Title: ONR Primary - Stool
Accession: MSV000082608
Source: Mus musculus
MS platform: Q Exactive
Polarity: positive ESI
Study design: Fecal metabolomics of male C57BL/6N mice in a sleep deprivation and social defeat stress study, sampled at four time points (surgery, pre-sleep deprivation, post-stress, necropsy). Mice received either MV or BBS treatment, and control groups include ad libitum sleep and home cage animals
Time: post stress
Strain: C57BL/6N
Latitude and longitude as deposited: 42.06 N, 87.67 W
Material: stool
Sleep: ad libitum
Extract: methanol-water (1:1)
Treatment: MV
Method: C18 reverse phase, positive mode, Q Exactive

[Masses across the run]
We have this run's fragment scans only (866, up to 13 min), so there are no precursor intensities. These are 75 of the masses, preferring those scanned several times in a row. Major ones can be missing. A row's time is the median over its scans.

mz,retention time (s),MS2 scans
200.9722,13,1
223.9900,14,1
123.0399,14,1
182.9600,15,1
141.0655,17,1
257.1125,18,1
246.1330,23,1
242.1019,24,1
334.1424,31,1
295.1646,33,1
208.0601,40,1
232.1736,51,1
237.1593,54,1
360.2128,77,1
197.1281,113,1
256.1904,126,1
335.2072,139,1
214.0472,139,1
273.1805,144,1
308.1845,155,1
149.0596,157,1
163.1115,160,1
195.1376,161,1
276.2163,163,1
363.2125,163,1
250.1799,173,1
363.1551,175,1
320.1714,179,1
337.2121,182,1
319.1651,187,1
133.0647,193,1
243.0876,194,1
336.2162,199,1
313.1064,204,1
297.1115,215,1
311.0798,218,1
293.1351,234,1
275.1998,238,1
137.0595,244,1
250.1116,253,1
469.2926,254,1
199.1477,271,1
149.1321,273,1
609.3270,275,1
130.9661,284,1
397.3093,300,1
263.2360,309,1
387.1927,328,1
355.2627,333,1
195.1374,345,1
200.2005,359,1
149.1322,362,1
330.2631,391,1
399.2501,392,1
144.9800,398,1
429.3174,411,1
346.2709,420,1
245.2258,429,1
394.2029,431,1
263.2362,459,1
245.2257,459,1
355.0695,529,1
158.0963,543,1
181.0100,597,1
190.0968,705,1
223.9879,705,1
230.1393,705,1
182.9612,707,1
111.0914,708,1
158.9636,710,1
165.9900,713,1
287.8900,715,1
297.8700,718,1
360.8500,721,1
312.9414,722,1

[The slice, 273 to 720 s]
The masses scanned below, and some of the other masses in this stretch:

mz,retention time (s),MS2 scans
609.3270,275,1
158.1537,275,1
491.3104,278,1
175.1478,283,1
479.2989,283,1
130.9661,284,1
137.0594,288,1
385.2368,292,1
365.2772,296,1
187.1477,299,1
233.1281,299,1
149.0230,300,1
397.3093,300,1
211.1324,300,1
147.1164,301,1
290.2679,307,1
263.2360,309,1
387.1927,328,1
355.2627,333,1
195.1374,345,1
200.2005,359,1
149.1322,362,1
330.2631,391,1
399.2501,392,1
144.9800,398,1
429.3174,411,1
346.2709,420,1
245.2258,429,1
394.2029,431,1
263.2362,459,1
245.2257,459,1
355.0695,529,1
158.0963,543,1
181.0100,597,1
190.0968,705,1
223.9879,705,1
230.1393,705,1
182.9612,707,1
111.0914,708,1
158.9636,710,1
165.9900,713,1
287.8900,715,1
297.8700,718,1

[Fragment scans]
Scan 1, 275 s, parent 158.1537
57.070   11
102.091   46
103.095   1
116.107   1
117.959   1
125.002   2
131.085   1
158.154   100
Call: Ion C9H20NO+, likely [M+H]+ of C9H19NO; structure open. (p = 0.98).
Peaks: 57.070: C4H9+; 102.091: C5H12NO+ loss of C4H8; 158.154: C9H20NO+ precursor

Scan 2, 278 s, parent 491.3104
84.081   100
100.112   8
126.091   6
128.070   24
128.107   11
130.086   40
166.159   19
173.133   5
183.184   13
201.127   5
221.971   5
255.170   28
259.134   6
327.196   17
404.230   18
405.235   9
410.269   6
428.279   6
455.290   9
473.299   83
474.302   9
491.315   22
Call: Ion formula probably C27H43N2O6+. (p = 0.77).
Peaks: 84.081: C5H10N+; 100.112: C6H14N+; 126.091: C7H12NO+; 128.070: C6H10NO2+; 128.107: C7H14NO+; 130.086: C6H12NO2+; 166.159: C11H20N+; 173.133: C13H17+; 201.127: C14H17O+; 255.170: C13H23N2O3+; 327.196: C21H27O3+; 404.230: C22H32N2O5+•; 410.269: C26H36NO3+; 428.279: C26H38NO4+ loss of CH5NO2; 455.290: C27H39N2O4+ loss of 2 H2O; 473.299: C27H41N2O5+ loss of H2O; 491.315: C27H43N2O6+ precursor

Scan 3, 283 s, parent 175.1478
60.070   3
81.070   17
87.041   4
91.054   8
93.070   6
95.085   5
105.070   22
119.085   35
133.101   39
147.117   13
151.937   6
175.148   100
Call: Composition C13H19+; not identified further. (p = 1.00).
Possible structures for C13H20O [M+H-H2O]+ (probability): 2,5,5-trimethyl-1,3,6,7-tetrahydronaphthalen-2-ol, CC1(O)CC=C2C(=CCCC2(C)C)C1: 0.12; CC1=CC2=CC(O)CC(C)(C)C2CC1 (in silico): 0.03; something else: 0.85
Peaks: 81.070: C6H9+ loss of C7H10; 91.054: C7H7+ loss of C6H12; 93.070: C7H9+ loss of C6H10; 95.085: C7H11+ loss of C6H8; 105.070: C8H9+ loss of C5H10; 119.085: C9H11+ loss of C4H8; 133.101: C10H13+ loss of C3H6; 147.117: C11H15+ loss of C2H4; 175.148: C13H19+ precursor

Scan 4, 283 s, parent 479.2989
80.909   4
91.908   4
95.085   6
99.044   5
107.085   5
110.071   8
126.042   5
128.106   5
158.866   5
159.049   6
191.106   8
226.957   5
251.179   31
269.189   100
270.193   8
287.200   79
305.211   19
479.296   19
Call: Ion C27H43O7+, likely [M+H]+ of C27H42O7; structure open. (p = 0.96). Class: Steroids and steroid derivatives.
Peaks: 95.085: C7H11+; 99.044: C5H7O2+; 107.085: C8H11+; 191.106: C12H15O2+; 251.179: C19H23+; 269.189: C19H25O+; 287.200: C19H27O2+; 305.211: C19H29O3+; 479.296: C27H43O7+ precursor

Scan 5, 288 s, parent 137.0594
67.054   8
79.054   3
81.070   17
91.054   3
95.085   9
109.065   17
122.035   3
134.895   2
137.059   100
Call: Composition C8H9O2+; not identified further. (p = 1.00).
Peaks: 67.054: C5H7+ loss of C3H2O2; 79.054: C6H7+ loss of C2H2O2; 81.070: C6H9+ loss of C2O2; 91.054: C7H7+ loss of CH2O2; 109.065: C7H9O+ loss of CO; 122.035: C7H6O2+•; 137.059: C8H9O2+ precursor

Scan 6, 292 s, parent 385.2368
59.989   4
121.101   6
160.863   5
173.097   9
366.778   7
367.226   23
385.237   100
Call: Composition C24H33O4+; not identified further. (p = 0.96).
Possible structures (probability): CC1(C)Oc2cc(C34CC5CC(CC(C5)O3)C4)cc(O)c2C2CC(O)CCC21 as [M+H]+: 0.10; CC12CCC(=O)CC1CCC1C2CCC2(C)C(c3ccc(=O)oc3)CCC12O as [M+H]+: 0.05; CC1=CC2C(O)C(C)C(O)C2C2C1CC1C2C2C(=O)OC3CCC1(C)OC2C3C as [M+H-H2O]+: 0.03; something else: 0.82
Peaks: 121.101: C9H13+; 173.097: C12H13O+; 367.226: C24H31O3+ loss of H2O; 385.237: C24H33O4+ precursor

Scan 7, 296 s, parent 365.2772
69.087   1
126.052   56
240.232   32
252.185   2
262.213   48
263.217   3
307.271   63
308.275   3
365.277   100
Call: Lauramidopropyl betaine, CCCCCCCCCCCC(=O)NCCC[N+](C)(C)CC(=O)[O-] or a close isomer (C19H38N2O3, [M+Na]+). (p = 0.94).
Peaks: 126.052: C4H9NNaO2+; 240.232: C15H30NO+; 262.213: C15H29NNaO+; 307.271: C17H36N2NaO+ loss of C2H2O2; 365.277: C19H38N2NaO3+ precursor

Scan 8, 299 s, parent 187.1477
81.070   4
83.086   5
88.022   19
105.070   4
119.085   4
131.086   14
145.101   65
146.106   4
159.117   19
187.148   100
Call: Composition C14H19+; not identified further. (p = 1.00).
Peaks: 81.070: C6H9+; 83.086: C6H11+; 105.070: C8H9+ loss of C6H10; 119.085: C9H11+ loss of C5H8; 131.086: C10H11+ loss of C4H8; 145.101: C11H13+ loss of C3H6; 159.117: C12H15+ loss of C2H4; 187.148: C14H19+ precursor

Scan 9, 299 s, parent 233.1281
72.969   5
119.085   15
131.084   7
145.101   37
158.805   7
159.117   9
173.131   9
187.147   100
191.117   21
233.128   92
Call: Neutral losses: C2H2O to 191.117. Low-mass fragments fit 159.117 C12H15+, 145.101 C11H13+, 119.085 C9H11+. No formula scored well. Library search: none.

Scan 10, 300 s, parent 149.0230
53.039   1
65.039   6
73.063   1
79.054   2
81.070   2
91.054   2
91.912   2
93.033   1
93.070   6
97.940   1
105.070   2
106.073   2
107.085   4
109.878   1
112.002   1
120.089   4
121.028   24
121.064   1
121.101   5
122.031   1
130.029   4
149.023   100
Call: Composition C8H5O3+; not identified further. (p = 1.00).
Peaks: 65.039: C5H5+ loss of C3O3; 93.033: C6H5O+ loss of C2O2; 121.028: C7H5O2+ loss of CO; 149.023: C8H5O3+ precursor

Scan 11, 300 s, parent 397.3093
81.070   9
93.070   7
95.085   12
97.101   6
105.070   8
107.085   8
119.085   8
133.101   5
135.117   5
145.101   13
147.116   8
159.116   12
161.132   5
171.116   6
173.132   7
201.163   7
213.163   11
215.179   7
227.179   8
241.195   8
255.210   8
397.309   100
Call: Composition C27H41O2+; not identified further. (p = 1.00). Class: Steroids and steroid derivatives.
Peaks: 81.070: C6H9+; 93.070: C7H9+; 95.085: C7H11+; 97.101: C7H13+; 105.070: C8H9+; 107.085: C8H11+; 119.085: C9H11+; 133.101: C10H13+; 135.117: C10H15+; 145.101: C11H13+; 147.116: C11H15+; 159.116: C12H15+; 161.132: C12H17+; 171.116: C13H15+; 173.132: C13H17+; 201.163: C15H21+; 213.163: C16H21+; 215.179: C16H23+; 227.179: C17H23+; 241.195: C18H25+; 255.210: C19H27+; 397.309: C27H41O2+ precursor

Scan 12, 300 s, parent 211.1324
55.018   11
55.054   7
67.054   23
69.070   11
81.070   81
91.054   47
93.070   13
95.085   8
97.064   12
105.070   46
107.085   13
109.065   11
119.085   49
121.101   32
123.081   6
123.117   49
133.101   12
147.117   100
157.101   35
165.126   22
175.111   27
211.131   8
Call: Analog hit: FA 12:2;O2 | [M+H]+ | delta -18.0106 | -H2O. That gives C12H19O3+. Likely change: water lost: an anhydro form, or an in-source dehydration ion of the same compound. The formula is firmer than the structure.
Peaks: 55.018: C3H3O+; 55.054: C4H7+; 67.054: C5H7+; 69.070: C5H9+; 81.070: C6H9+; 91.054: C7H7+; 93.070: C7H9+; 95.085: C7H11+; 97.064: C6H9O+; 105.070: C8H9+; 107.085: C8H11+; 109.065: C7H9O+; 119.085: C9H11+ loss of C3H8O3; 121.101: C9H13+ loss of C3H6O3; 123.081: C8H11O+ loss of C4H8O2; 123.117: C9H15+ loss of C3H4O3; 133.101: C10H13+ loss of C2H6O3; 147.117: C11H15+ loss of CH2O2 + H2O; 157.101: C12H13+ loss of 3 H2O; 165.126: C11H17O+ loss of CH2O2; 175.111: C12H15O+ loss of 2 H2O; 211.131: C12H19O3+ precursor

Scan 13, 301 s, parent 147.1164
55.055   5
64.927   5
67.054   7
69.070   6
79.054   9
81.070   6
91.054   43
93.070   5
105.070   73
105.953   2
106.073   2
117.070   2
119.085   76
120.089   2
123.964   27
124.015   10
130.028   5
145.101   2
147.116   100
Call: Composition C11H15+; not identified further. (p = 1.00).
Peaks: 55.055: C4H7+ loss of C7H8; 67.054: C5H7+ loss of C6H8; 69.070: C5H9+ loss of C6H6; 79.054: C6H7+ loss of C5H8; 81.070: C6H9+ loss of C5H6; 91.054: C7H7+ loss of C4H8; 93.070: C7H9+ loss of C4H6; 105.070: C8H9+ loss of C3H6; 119.085: C9H11+ loss of C2H4; 147.116: C11H15+ precursor

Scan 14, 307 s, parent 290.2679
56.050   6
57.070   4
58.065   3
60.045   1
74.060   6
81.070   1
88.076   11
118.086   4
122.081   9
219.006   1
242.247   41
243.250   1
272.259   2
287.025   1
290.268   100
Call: Ion C16H36NO3+, likely [M+H]+ of C16H35NO3; structure open. (p = 0.90).
Possible structures for C16H35NO3 [M+H]+ (probability): N,N-bis(2-hydroxyethyl)dodecan-1-amine oxide, CCCCCCCCCCCC[N+]([O-])(CCO)CCO: 0.49; something else: 0.51
Peaks: 56.050: C3H6N+; 57.070: C4H9+; 58.065: C3H8N+; 74.060: C3H8NO+; 88.076: C4H10NO+; 118.086: C5H12NO2+; 122.081: C4H12NO3+; 242.247: C15H32NO+ loss of CH4O2; 290.268: C16H36NO3+ precursor

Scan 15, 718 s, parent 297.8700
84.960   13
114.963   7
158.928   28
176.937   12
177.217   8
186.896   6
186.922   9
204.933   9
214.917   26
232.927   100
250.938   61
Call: Likely inorganic or metal-containing ion. (p = 0.80)

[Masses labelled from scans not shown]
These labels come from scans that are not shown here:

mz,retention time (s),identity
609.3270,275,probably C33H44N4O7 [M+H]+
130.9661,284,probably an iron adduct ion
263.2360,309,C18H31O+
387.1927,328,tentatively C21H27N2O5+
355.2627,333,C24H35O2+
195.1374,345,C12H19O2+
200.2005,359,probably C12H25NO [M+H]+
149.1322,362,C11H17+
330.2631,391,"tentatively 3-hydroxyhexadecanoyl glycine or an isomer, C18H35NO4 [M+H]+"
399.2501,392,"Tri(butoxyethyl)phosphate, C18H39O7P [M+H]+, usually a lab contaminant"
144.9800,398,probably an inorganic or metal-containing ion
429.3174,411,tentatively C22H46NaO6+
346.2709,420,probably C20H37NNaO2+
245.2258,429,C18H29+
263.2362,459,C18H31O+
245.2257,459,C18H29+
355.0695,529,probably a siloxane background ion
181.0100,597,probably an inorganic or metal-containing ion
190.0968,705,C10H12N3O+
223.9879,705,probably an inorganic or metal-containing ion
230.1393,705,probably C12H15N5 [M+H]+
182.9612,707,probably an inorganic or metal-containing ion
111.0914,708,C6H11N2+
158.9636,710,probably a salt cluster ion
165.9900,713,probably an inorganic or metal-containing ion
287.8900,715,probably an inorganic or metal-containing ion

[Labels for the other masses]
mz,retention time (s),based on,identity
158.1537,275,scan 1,probably C9H19NO [M+H]+
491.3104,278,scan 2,tentatively C27H43N2O6+
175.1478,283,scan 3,C13H19+
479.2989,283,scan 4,probably C27H42O7 [M+H]+
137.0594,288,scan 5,C8H9O2+
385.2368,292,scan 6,C24H33O4+
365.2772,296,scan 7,"Lauramidopropyl betaine or an isomer, C19H38N2O3 [M+Na]+, usually a lab contaminant"
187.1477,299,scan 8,C14H19+
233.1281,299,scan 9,no label
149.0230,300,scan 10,C8H5O3+
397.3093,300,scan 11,C27H41O2+
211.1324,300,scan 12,C12H19O3+
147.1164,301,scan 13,C11H15+
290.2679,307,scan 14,probably C16H35NO3 [M+H]+
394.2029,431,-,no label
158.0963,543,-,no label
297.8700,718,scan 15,probably an inorganic or metal-containing ion